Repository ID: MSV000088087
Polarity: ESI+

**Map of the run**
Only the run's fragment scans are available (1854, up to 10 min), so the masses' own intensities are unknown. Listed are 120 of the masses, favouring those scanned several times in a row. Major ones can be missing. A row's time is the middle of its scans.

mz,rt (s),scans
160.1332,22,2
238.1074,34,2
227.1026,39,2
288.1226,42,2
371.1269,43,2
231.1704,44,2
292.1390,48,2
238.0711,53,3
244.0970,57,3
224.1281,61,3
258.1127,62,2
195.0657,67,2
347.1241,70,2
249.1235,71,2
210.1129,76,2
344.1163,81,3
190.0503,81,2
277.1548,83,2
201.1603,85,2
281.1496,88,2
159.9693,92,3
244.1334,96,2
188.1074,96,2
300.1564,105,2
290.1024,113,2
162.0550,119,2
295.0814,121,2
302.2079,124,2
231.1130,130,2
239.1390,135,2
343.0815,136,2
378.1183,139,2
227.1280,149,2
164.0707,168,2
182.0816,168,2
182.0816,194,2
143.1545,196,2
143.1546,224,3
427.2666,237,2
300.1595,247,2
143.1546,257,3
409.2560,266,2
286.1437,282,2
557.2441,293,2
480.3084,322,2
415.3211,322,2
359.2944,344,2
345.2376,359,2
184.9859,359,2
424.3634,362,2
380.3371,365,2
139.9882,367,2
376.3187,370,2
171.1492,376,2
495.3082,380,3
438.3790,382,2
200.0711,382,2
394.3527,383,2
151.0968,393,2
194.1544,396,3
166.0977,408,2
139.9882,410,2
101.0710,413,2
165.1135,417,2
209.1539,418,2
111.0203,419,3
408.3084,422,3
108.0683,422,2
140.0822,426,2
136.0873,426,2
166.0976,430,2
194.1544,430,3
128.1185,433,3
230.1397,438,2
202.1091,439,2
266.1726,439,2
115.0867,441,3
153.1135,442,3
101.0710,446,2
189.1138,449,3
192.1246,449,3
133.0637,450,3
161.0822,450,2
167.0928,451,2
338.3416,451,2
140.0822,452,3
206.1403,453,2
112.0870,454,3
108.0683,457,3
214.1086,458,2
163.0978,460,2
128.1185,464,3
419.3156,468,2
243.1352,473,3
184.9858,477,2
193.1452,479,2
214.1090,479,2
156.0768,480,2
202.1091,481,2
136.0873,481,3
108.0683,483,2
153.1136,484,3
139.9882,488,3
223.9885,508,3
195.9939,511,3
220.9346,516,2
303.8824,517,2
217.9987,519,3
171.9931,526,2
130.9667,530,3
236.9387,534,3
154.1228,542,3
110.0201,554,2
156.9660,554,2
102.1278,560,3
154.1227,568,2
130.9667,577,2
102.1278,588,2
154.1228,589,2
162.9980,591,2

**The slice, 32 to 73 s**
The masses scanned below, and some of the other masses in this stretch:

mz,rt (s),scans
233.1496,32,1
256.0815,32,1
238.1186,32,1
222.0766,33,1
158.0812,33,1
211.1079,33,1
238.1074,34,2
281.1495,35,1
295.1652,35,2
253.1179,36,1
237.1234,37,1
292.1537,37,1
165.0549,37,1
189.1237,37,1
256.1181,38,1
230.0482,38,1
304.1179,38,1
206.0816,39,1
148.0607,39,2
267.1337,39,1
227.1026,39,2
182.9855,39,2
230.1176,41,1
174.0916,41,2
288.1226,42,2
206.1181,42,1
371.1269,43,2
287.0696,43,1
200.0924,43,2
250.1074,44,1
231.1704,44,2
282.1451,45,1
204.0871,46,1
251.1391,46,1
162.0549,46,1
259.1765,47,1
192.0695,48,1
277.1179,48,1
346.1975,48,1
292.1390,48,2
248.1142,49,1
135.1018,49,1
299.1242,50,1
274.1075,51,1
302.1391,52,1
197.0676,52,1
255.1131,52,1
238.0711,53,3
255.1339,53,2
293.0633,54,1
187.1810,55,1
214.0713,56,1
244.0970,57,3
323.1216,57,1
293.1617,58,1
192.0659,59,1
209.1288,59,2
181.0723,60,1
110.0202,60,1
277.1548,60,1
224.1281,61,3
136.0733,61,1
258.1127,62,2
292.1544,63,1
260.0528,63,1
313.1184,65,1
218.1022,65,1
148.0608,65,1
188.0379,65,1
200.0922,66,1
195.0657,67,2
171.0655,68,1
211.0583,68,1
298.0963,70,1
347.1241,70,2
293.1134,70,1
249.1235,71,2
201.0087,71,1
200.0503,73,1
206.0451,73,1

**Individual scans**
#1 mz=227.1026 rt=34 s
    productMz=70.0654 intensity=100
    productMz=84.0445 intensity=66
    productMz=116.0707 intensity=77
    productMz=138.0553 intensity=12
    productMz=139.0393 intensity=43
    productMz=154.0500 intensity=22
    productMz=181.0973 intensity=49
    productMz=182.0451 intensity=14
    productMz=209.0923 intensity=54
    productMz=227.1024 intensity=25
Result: The ion is C10H15N2O4+.
Peak assignments:
- 227.1024: C10H15N2O4+ precursor
- 209.0923: C10H13N2O3+ (H2O lost)
- 182.0451: C8H8NO4+ (C2H7N lost)
- 181.0973: C9H13N2O2+ (CH2O2 lost)
- 154.0500: C7H8NO3+ (C3H7NO lost)
- 139.0393: C7H7O3+ (C3H8N2O lost)
- 138.0553: C7H8NO2+ (C3H7NO2 lost)
- 116.0707: C5H10NO2+
- 84.0445: C4H6NO+
- 70.0654: C4H8N+

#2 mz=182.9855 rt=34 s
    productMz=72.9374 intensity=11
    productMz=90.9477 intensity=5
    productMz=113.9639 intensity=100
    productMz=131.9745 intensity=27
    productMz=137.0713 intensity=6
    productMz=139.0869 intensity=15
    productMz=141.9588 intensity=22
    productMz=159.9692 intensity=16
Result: Likely inorganic or metal-containing ion.

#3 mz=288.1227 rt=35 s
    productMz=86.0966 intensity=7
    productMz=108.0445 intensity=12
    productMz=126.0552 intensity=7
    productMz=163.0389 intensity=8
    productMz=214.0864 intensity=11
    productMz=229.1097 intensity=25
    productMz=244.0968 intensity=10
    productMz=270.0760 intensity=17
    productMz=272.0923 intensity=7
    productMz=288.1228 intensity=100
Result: Best ion formula, uncertain: C16H18NO4+. A better scan would help confirm this.
Peak assignments:
- 288.1228: C16H18NO4+ precursor
- 272.0923: C15H14NO4+ (CH4 lost)
- 244.0968: C14H14NO3+ (C2H4O lost)
- 229.1097: C14H15NO2+•
- 214.0864: C13H12NO2+ (C3H6O2 lost)
- 163.0389: C9H7O3+
- 126.0552: C6H8NO2+
- 108.0445: C6H6NO+
- 86.0966: C5H12N+

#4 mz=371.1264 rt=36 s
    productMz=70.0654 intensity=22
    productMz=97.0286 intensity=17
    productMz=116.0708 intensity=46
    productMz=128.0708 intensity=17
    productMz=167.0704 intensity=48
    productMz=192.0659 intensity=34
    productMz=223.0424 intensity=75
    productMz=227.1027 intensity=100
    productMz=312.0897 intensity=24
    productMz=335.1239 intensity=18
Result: Small ions: 128.0708 C6H10NO2+, 116.0708 C5H10NO2+, 97.0286 C5H5O2+, 70.0654 C4H8N+. Candidate ion formulas, none certain: C16H23N2O6S+, score 0.09. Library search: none.

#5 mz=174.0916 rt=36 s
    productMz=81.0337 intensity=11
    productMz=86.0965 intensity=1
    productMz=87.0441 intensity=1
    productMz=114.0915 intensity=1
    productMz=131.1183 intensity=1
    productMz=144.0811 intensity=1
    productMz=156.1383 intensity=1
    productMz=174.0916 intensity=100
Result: Best ion formula, uncertain: C11H12NO+.
Peak assignments:
- 174.0916: C11H12NO+ precursor
- 144.0811: C10H10N+ (CH2O lost)
- 81.0337: C5H5O+ (C6H7N lost)

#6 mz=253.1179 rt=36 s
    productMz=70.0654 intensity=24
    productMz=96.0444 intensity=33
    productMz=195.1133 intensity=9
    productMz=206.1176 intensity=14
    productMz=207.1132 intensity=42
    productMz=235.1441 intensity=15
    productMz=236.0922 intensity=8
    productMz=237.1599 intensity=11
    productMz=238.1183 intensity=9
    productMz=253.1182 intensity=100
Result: The ion is C12H17N2O4+.
Peak assignments:
- 253.1182: C12H17N2O4+ precursor
- 236.0922: C12H14NO4+ (NH3 lost)
- 207.1132: C11H15N2O2+ (CH2O2 lost)
- 195.1133: C10H15N2O2+ (C2H2O2 lost)
- 96.0444: C5H6NO+
- 70.0654: C4H8N+

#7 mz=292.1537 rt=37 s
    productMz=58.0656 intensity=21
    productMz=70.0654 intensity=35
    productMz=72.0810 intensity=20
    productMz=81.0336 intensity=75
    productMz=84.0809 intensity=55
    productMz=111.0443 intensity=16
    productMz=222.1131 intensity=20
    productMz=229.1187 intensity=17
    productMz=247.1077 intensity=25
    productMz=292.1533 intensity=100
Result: Best ion formula, uncertain: C16H22NO4+. A better scan would help confirm this.
Peak assignments:
- 292.1533: C16H22NO4+ precursor
- 222.1131: C12H16NO3+ (C4H6O lost)
- 111.0443: C6H7O2+
- 84.0809: C5H10N+
- 81.0336: C5H5O+
- 72.0810: C4H10N+
- 70.0654: C4H8N+
- 58.0656: C3H8N+

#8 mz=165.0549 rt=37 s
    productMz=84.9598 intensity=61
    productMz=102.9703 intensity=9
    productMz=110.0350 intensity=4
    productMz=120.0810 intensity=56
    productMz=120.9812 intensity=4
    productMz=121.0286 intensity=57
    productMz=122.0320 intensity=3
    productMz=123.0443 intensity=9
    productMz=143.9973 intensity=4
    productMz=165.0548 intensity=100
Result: Mass differences fit C2H2O to 123.0443. Small ions: 123.0443 C7H7O2+, 110.0350 C4H4N3O+. No confident formula. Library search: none.

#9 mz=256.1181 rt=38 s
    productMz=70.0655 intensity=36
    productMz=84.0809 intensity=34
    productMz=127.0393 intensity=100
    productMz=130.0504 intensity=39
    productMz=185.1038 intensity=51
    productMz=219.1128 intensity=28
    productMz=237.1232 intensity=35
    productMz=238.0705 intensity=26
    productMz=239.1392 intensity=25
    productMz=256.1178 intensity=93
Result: Best ion formula, uncertain: C12H18NO5+.
Peak assignments:
- 256.1178: C12H18NO5+ precursor
- 130.0504: C5H8NO3+
- 127.0393: C6H7O3+
- 84.0809: C5H10N+
- 70.0655: C4H8N+
Possible structures for C12H17NO5 [M+H]+ (probability):
- CCOC(=O)C=CC(=O)NC1CC(C)(C)OC1=O, p=0.10
- none of these, p=0.90

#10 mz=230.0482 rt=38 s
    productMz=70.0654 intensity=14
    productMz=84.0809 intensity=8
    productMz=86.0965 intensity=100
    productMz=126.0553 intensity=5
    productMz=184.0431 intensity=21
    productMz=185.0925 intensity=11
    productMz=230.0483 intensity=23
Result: The ion is C9H12NO4S+. A better scan would help confirm this.

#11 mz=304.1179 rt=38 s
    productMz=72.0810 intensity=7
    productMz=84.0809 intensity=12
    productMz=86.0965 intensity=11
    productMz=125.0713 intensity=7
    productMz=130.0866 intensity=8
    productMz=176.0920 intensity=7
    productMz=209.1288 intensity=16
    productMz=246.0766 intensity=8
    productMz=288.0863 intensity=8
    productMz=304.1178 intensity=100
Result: Best ion formula, uncertain: C16H18NO5+.
Peak assignments:
- 304.1178: C16H18NO5+ precursor
- 288.0863: C15H14NO5+ (CH4 lost)
- 246.0766: C13H12NO4+ (C3H6O lost)
- 130.0866: C6H12NO2+
- 86.0965: C5H12N+
- 84.0809: C5H10N+
- 72.0810: C4H10N+
Possible structures for C16H17NO5 [M+H]+ (probability):
- 2-morpholin-4-ylethyl 2-oxochromene-3-carboxylate, O=C(OCCN1CCOCC1)c1cc2ccccc2oc1=O, p=0.14
- none of these, p=0.86

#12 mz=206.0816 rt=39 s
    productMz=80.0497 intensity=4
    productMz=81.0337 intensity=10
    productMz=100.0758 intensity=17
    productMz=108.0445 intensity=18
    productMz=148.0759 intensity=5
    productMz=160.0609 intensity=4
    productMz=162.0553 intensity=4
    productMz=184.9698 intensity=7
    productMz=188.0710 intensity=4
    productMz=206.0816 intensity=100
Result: Likely formula C11H11NO3 ([M+H]+, ion C11H12NO3+).
Peak assignments:
- 206.0816: C11H12NO3+ precursor
- 188.0710: C11H10NO2+ (H2O lost)
- 162.0553: C9H8NO2+ (C2H4O lost)
- 148.0759: C9H10NO+ (C2H2O2 lost)
- 108.0445: C6H6NO+ (C5H6O2 lost)
- 81.0337: C5H5O+
- 80.0497: C5H6N+

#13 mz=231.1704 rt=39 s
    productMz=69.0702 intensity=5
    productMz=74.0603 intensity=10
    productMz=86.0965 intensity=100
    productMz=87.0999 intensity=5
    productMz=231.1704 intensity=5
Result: Tentatively H-Ile-Val-OH, CCC(C)C(N)C(=O)NC(C(=O)O)C(C)C or a related isomer (C11H22N2O3, [M+H]+). Class: Carboxylic acids and derivatives.
Peak assignments:
- 231.1704: C11H23N2O3+ precursor
- 86.0965: C5H12N+
- 74.0603: C3H8NO+
- 69.0702: C5H9+

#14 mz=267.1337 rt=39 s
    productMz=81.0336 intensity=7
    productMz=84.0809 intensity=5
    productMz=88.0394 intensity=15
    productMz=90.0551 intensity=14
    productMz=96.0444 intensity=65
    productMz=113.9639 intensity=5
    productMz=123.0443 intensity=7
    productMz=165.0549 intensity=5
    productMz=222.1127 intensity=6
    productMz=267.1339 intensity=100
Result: The ion is C13H19N2O4+. Class: Carboxylic acids and derivatives.
Peak assignments:
- 267.1339: C13H19N2O4+ precursor
- 222.1127: C12H16NO3+ (CH3NO lost)
- 165.0549: C9H9O3+
- 123.0443: C7H7O2+
- 96.0444: C5H6NO+
- 90.0551: C3H8NO2+
- 88.0394: C3H6NO2+
- 84.0809: C5H10N+
- 81.0336: C5H5O+

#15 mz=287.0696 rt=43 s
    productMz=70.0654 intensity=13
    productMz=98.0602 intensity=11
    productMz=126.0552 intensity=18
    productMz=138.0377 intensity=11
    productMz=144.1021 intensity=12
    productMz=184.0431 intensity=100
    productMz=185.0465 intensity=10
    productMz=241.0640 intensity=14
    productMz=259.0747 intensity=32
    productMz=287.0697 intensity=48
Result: The ion is C11H15N2O5S+.
Peak assignments:
- 287.0697: C11H15N2O5S+ precursor
- 259.0747: C10H15N2O4S+ (CO lost)
- 241.0640: C10H13N2O3S+ (CH2O2 lost)
- 184.0431: C8H10NO2S+
- 138.0377: C7H8NS+
- 126.0552: C6H8NO2+
- 98.0602: C5H8NO+
- 70.0654: C4H8N+

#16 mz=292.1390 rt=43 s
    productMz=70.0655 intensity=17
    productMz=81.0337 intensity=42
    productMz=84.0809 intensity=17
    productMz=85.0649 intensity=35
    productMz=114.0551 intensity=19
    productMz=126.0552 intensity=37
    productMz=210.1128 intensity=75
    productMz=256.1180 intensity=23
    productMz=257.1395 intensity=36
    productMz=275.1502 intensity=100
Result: Likely formula C12H21NO7 ([M+H]+, ion C12H22NO7+).
Peak assignments:
- 256.1180: C12H18NO5+ (2 H2O lost)
- 210.1128: C11H16NO3+
- 126.0552: C6H8NO2+
- 114.0551: C5H8NO2+
- 85.0649: C5H9O+
- 84.0809: C5H10N+
- 81.0337: C5H5O+
- 70.0655: C4H8N+

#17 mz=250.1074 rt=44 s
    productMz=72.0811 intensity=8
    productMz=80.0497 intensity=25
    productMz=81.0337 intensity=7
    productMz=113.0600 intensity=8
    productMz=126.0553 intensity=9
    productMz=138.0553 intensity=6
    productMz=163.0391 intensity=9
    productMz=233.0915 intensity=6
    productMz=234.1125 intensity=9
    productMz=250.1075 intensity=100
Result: The ion is C13H16NO4+.
Peak assignments:
- 250.1075: C13H16NO4+ precursor
- 163.0391: C9H7O3+ (C4H9NO lost)
- 138.0553: C7H8NO2+
- 126.0553: C6H8NO2+
- 113.0600: C6H9O2+
- 81.0337: C5H5O+
- 80.0497: C5H6N+
- 72.0811: C4H10N+

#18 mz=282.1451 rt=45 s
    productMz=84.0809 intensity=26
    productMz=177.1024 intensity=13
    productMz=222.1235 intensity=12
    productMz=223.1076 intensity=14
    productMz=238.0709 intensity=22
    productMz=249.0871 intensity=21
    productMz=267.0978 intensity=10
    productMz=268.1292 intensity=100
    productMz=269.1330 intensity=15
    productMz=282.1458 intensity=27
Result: Best ion formula, uncertain: C13H20N3O4+.
Peak assignments:
- 282.1458: C13H20N3O4+ precursor
- 268.1292: C12H18N3O4+ (CH2 lost)
- 223.1076: C11H15N2O3+ (C2H5NO lost)
- 222.1235: C11H16N3O2+ (C2H4O2 lost)
- 177.1024: C10H13N2O+
- 84.0809: C5H10N+
Possible structures for C13H19N3O4 [M+H]+ (probability):
- COC(=O)c1ccc(NCCCCC(N)C(=O)O)cn1 (in silico), p=0.17
- none of these, p=0.83

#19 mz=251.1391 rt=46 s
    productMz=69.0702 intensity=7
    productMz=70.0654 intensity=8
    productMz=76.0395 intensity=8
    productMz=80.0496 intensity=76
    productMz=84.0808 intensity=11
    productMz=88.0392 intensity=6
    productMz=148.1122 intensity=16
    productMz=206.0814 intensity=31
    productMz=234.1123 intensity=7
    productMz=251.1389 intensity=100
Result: The ion is C13H19N2O3+.
Peak assignments:
- 251.1389: C13H19N2O3+ precursor
- 234.1123: C13H16NO3+ (NH3 lost)
- 206.0814: C11H12NO3+ (C2H7N lost)
- 148.1122: C10H14N+
- 88.0392: C3H6NO2+
- 84.0808: C5H10N+
- 80.0496: C5H6N+
- 76.0395: C2H6NO2+
- 70.0654: C4H8N+
- 69.0702: C5H9+

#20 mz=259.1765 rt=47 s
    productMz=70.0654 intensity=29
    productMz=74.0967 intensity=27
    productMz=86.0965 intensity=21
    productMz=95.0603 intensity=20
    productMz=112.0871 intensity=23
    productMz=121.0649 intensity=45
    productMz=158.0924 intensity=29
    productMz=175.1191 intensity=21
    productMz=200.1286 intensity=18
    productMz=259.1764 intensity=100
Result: Likely formula C11H22N4O3 ([M+H]+, ion C11H23N4O3+). Class: Carboxylic acids and derivatives.
Peak assignments:
- 259.1764: C11H23N4O3+ precursor
- 200.1286: C10H18NO3+ (CH5N3 lost)
- 175.1191: C6H15N4O2+ (C5H8O lost)
- 158.0924: C6H12N3O2+
- 121.0649: C8H9O+
- 112.0871: C5H10N3+
- 95.0603: C5H7N2+
- 86.0965: C5H12N+
- 74.0967: C4H12N+
- 70.0654: C4H8N+
Possible structures for C11H22N4O3 [M+H]+ (probability):
- Arg-C5:0, CCCCC(=O)NC(CCCNC(=N)N)C(=O)O (in silico), p=0.10
- CC(C)CC(=O)NC(CCCNC(=N)N)C(=O)O (in silico), p=0.09
- none of these, p=0.81

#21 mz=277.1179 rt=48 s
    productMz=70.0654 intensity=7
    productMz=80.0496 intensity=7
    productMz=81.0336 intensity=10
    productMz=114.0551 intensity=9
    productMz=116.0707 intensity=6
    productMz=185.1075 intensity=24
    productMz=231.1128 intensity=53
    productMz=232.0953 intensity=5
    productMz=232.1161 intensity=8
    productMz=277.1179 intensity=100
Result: Likely formula C14H16N2O4 ([M+H]+, ion C14H17N2O4+).
Peak assignments:
- 277.1179: C14H17N2O4+ precursor
- 231.1128: C13H15N2O2+ (CH2O2 lost)
- 185.1075: C12H13N2+ (C2H4O4 lost)
- 116.0707: C5H10NO2+
- 114.0551: C5H8NO2+
- 81.0336: C5H5O+
- 80.0496: C5H6N+
- 70.0654: C4H8N+

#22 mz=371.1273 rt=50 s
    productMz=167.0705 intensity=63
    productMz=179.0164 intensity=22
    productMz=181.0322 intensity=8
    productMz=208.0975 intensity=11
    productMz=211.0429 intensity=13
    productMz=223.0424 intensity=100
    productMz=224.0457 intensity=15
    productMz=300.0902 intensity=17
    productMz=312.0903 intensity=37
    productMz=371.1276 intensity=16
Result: Likely formula C16H22N2O6S ([M+H]+, ion C16H23N2O6S+).
Peak assignments:
- 371.1276: C16H23N2O6S+ precursor
- 312.0903: C14H18NO5S+ (C2H5NO lost)
- 300.0902: C13H18NO5S+ (C3H5NO lost)
- 223.0424: C11H11O3S+
- 211.0429: C10H11O3S+
- 208.0975: C11H14NO3+
- 181.0322: C9H9O2S+
- 179.0164: C9H7O2S+
- 167.0705: C9H11O3+

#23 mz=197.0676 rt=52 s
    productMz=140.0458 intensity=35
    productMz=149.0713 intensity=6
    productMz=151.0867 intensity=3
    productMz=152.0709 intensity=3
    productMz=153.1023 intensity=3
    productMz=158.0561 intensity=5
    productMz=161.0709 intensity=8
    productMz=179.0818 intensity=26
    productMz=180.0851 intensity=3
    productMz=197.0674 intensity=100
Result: Likely formula C7H8N4O3 ([M+H]+, ion C7H9N4O3+).
Peak assignments:
- 197.0674: C7H9N4O3+ precursor
- 158.0561: C5H8N3O3+ (C2HN lost)
- 140.0458: C5H6N3O2+ (C2H3NO lost)
Possible structures for C7H8N4O3 [M+H]+ (probability):
- 1,7-dimethyluric acid, Cn1c(=O)[nH]c2[nH]c(=O)n(C)c2c1=O, p=0.28
- 1,9-dimethyluric acid, Cn1c(=O)[nH]c2c([nH]c(=O)n2C)c1=O, p=0.04
- 1,3-dimethyluric acid, Cn1c(=O)c2[nH]c(=O)[nH]c2n(C)c1=O, p=0.04
- none of these, p=0.64

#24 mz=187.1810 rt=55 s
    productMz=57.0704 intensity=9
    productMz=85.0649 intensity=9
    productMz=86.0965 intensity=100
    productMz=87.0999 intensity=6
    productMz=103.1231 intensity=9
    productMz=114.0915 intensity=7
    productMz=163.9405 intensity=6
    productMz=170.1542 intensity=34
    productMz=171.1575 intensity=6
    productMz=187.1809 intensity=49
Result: Likely formula C10H22N2O ([M+H]+, ion C10H23N2O+).
Peak assignments:
- 187.1809: C10H23N2O+ precursor
- 170.1542: C10H20NO+ (NH3 lost)
- 114.0915: C6H12NO+ (C4H11N lost)
- 103.1231: C5H15N2+ (C5H8O lost)
- 86.0965: C5H12N+
- 85.0649: C5H9O+
- 57.0704: C4H9+
Possible structures for C10H22N2O [M+H]+ (probability):
- C5:0 Cadaverine, CCCCC(=O)NCCCCCN (in silico), p=0.06
- N-(5-aminopentyl)-3-methylbutanamide, CC(C)CC(=O)NCCCCCN (in silico), p=0.05
- none of these, p=0.89

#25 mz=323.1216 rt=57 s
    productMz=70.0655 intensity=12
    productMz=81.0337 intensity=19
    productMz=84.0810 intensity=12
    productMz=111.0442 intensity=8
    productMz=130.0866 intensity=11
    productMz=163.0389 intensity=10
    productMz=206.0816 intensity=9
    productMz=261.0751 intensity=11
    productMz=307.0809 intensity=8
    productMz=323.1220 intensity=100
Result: Best ion formula, uncertain: C13H20N2NaO6+. Another ion of the same compound would help confirm this.
Peak assignments:
- 323.1220: C13H20N2NaO6+ precursor
- 206.0816: C11H12NO3+
- 163.0389: C9H7O3+
- 130.0866: C6H12NO2+
- 111.0442: C6H7O2+
- 84.0810: C5H10N+
- 81.0337: C5H5O+
- 70.0655: C4H8N+

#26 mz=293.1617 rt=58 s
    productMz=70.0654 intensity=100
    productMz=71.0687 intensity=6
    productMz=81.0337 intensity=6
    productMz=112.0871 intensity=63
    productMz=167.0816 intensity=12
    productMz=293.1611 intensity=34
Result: Best ion formula, uncertain: C14H21N4O3+.
Peak assignments:
- 293.1611: C14H21N4O3+ precursor
- 167.0816: C8H11N2O2+
- 112.0871: C5H10N3+
- 81.0337: C5H5O+
- 70.0654: C4H8N+

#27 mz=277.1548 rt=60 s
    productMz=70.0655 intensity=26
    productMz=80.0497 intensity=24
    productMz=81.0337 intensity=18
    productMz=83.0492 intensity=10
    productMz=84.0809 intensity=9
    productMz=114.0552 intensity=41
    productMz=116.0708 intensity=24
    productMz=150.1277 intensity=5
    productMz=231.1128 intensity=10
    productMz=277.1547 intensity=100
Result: Best ion formula, uncertain: C15H21N2O3+. A better scan would help confirm this.
Peak assignments:
- 277.1547: C15H21N2O3+ precursor
- 231.1128: C13H15N2O2+ (C2H6O lost)
- 150.1277: C10H16N+
- 116.0708: C5H10NO2+
- 114.0552: C5H8NO2+
- 84.0809: C5H10N+
- 83.0492: C5H7O+
- 81.0337: C5H5O+
- 80.0497: C5H6N+
- 70.0655: C4H8N+

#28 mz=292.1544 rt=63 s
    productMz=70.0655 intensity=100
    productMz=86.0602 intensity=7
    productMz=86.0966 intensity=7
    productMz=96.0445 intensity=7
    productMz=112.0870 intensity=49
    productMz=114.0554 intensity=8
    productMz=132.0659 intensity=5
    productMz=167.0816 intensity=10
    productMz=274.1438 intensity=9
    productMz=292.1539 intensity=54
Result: Likely formula C16H21NO4 ([M+H]+, ion C16H22NO4+).
Peak assignments:
- 292.1539: C16H22NO4+ precursor
- 274.1438: C16H20NO3+ (H2O lost)
- 132.0659: C5H10NO3+
- 114.0554: C5H8NO2+
- 96.0445: C5H6NO+
- 86.0966: C5H12N+
- 86.0602: C4H8NO+
- 70.0655: C4H8N+

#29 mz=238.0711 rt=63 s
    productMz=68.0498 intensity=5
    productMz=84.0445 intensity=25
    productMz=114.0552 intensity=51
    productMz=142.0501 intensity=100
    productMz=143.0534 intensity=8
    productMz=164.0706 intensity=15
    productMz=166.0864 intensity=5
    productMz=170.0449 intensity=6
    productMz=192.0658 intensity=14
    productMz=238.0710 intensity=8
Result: Tentatively O=C(CN1C(=O)CCC1C(=O)O)c1ccco1 (C11H11NO5, [M+H]+). Class: Carboxylic acids and derivatives.
Peak assignments:
- 238.0710: C11H12NO5+ precursor
- 192.0658: C10H10NO3+ (CH2O2 lost)
- 170.0449: C7H8NO4+ (C4H4O lost)
- 166.0864: C9H12NO2+ (C2O3 lost)
- 164.0706: C9H10NO2+ (C2H2O3 lost)
- 142.0501: C6H8NO3+ (C5H4O2 lost)
- 114.0552: C5H8NO2+
- 84.0445: C4H6NO+
- 68.0498: C4H6N+
Possible structures for C11H11NO5 [M+H]+ (probability):
- O=C(CN1C(=O)CCC1C(=O)O)c1ccco1, p=0.70
- none of these, p=0.30

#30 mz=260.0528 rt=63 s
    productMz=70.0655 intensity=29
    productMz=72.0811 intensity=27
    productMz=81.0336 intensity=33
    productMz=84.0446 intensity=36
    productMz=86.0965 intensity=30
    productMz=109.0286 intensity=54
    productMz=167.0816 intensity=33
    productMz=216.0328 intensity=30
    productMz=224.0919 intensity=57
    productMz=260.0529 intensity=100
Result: The ion is C11H11NNaO5+. Another ion of the same compound would help confirm this.

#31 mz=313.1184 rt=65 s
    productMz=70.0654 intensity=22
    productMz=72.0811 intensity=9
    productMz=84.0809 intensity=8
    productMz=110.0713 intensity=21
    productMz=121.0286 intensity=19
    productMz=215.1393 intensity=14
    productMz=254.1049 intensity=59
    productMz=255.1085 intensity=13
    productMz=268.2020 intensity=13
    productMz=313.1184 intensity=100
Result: Small ions: 110.0713 C5H8N3+, 84.0809 C5H10N+, 72.0811 C4H10N+, 70.0654 C4H8N+. No confident formula. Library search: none.

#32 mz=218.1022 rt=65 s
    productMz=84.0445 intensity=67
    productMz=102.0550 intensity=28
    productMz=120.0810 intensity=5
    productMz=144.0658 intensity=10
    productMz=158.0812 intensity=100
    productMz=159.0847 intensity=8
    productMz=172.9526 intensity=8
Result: Tentatively 4-acetamido-5-ethoxy-5-oxopentanoic acid, CCOC(=O)C(CCC(=O)O)NC(C)=O (C9H15NO5, [M+H]+). Class: Carboxylic acids and derivatives.
Peak assignments:
- 158.0812: C7H12NO3+ (C2H4O2 lost)
- 144.0658: C6H10NO3+ (C3H6O2 lost)
- 120.0810: C8H10N+
- 102.0550: C4H8NO2+
- 84.0445: C4H6NO+
Possible structures for C9H15NO5 [M+H]+ (probability):
- 4-acetamido-5-ethoxy-5-oxopentanoic acid, CCOC(=O)C(CCC(=O)O)NC(C)=O, p=0.63
- 2-(butanoylamino)pentanedioic acid, CCCC(=O)NC(CCC(=O)O)C(=O)O, p=0.04
- 2-acetamido-5-ethoxy-5-oxopentanoic acid, CCOC(=O)CCC(NC(C)=O)C(=O)O, p=0.04
- none of these, p=0.29

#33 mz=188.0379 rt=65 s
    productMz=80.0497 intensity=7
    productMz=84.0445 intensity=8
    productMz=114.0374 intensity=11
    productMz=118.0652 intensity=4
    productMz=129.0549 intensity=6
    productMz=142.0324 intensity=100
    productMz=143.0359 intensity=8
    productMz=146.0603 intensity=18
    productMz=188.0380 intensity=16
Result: Tentatively O=C(O)C1CSC2CCC(=O)N21 (C7H9NO3S, [M+H]+).
Peak assignments:
- 188.0380: C7H10NO3S+ precursor
- 142.0324: C6H8NOS+ (CH2O2 lost)
- 129.0549: C6H9O3+ (CHNS lost)
- 114.0374: C5H8NS+ (C2H2O3 lost)
- 84.0445: C4H6NO+
- 80.0497: C5H6N+
Possible structures for C7H9NO3S [M+H]+ (probability):
- O=C(O)C1CSC2CCC(=O)N21, p=0.58
- none of these, p=0.42

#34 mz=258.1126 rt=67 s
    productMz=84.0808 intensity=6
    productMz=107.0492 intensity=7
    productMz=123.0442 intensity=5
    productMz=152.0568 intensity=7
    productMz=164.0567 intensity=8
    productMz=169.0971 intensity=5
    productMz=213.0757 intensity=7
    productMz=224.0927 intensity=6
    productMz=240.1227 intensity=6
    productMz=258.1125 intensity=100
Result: Best ion formula, uncertain: C15H16NO3+. A better scan would help confirm this.

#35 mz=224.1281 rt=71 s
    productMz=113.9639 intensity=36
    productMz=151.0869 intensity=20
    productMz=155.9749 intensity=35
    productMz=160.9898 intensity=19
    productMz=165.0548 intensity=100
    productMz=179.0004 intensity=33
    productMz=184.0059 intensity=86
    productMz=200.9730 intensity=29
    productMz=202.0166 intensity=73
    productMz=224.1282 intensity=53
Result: Best ion formula, uncertain: C12H18NO3+. A better scan would help confirm this. Some main peaks are unassigned, so the spectrum may be mixed.

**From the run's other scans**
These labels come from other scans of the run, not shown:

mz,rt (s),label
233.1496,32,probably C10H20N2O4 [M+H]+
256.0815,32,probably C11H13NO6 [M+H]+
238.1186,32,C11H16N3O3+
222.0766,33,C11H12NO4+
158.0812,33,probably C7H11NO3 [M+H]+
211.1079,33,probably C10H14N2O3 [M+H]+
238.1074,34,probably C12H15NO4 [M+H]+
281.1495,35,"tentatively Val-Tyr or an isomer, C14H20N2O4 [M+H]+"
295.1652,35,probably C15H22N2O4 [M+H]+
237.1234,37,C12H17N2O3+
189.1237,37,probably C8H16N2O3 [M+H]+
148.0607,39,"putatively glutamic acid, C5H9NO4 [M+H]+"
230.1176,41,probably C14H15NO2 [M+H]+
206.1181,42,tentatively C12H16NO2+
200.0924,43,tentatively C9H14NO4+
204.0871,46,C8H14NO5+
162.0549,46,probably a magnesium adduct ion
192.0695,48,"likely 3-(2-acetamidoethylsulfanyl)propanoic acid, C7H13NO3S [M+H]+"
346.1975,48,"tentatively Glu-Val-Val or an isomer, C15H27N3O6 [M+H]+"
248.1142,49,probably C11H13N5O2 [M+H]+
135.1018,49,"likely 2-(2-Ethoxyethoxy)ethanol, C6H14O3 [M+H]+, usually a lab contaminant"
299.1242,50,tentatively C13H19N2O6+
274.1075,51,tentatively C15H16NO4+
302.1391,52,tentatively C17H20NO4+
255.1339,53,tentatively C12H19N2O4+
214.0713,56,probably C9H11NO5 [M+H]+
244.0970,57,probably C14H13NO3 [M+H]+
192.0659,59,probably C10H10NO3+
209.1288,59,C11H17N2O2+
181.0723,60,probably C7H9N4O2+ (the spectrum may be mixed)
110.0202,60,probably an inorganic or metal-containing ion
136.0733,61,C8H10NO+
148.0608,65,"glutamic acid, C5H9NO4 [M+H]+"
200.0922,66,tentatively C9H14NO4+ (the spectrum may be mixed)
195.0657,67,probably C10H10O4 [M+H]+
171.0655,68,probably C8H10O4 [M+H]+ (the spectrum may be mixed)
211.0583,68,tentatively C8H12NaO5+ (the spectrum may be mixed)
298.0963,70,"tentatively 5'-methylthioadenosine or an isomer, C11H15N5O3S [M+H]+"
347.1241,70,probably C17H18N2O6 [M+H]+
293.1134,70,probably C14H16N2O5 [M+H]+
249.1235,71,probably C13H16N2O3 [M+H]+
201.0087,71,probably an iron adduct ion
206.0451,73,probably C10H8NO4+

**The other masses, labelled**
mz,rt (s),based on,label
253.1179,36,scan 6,C12H17N2O4+
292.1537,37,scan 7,tentatively C16H22NO4+
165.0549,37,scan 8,unlabelled
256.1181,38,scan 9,tentatively C12H18NO5+
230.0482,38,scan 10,probably C9H12NO4S+
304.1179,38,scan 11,tentatively C16H18NO5+
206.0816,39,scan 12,probably C11H11NO3 [M+H]+
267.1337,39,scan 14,C13H19N2O4+
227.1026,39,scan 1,C10H15N2O4+
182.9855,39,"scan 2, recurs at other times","probably an inorganic or metal-containing ion (perhaps background, or a peak's tail)"
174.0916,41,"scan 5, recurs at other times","tentatively C11H12NO+ (perhaps background, or a peak's tail)"
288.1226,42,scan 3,tentatively C16H18NO4+
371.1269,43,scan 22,probably C16H22N2O6S [M+H]+
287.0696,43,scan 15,C11H15N2O5S+
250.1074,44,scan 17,C13H16NO4+
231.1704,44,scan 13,"tentatively H-Ile-Val-OH or an isomer, C11H22N2O3 [M+H]+"
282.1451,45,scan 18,tentatively C13H20N3O4+
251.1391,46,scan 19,C13H19N2O3+
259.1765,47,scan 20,probably C11H22N4O3 [M+H]+
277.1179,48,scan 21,probably C14H16N2O4 [M+H]+
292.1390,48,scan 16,probably C12H21NO7 [M+H]+
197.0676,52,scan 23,probably C7H8N4O3 [M+H]+
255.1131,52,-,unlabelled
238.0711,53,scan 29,"tentatively O=C(CN1C(=O)CCC1C(=O)O)c1ccco1, C11H11NO5 [M+H]+"
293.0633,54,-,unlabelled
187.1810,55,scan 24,probably C10H22N2O [M+H]+
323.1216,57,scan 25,tentatively C13H20N2NaO6+
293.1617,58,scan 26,tentatively C14H21N4O3+
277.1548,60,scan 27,tentatively C15H21N2O3+
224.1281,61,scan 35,tentatively C12H18NO3+ (the spectrum may be mixed)
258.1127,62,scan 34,tentatively C15H16NO3+
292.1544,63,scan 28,probably C16H21NO4 [M+H]+
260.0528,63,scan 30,probably C11H11NNaO5+
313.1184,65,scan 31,unlabelled
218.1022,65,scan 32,"tentatively 4-acetamido-5-ethoxy-5-oxopentanoic acid, C9H15NO5 [M+H]+"
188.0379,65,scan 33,"tentatively O=C(O)C1CSC2CCC(=O)N21, C7H9NO3S [M+H]+"
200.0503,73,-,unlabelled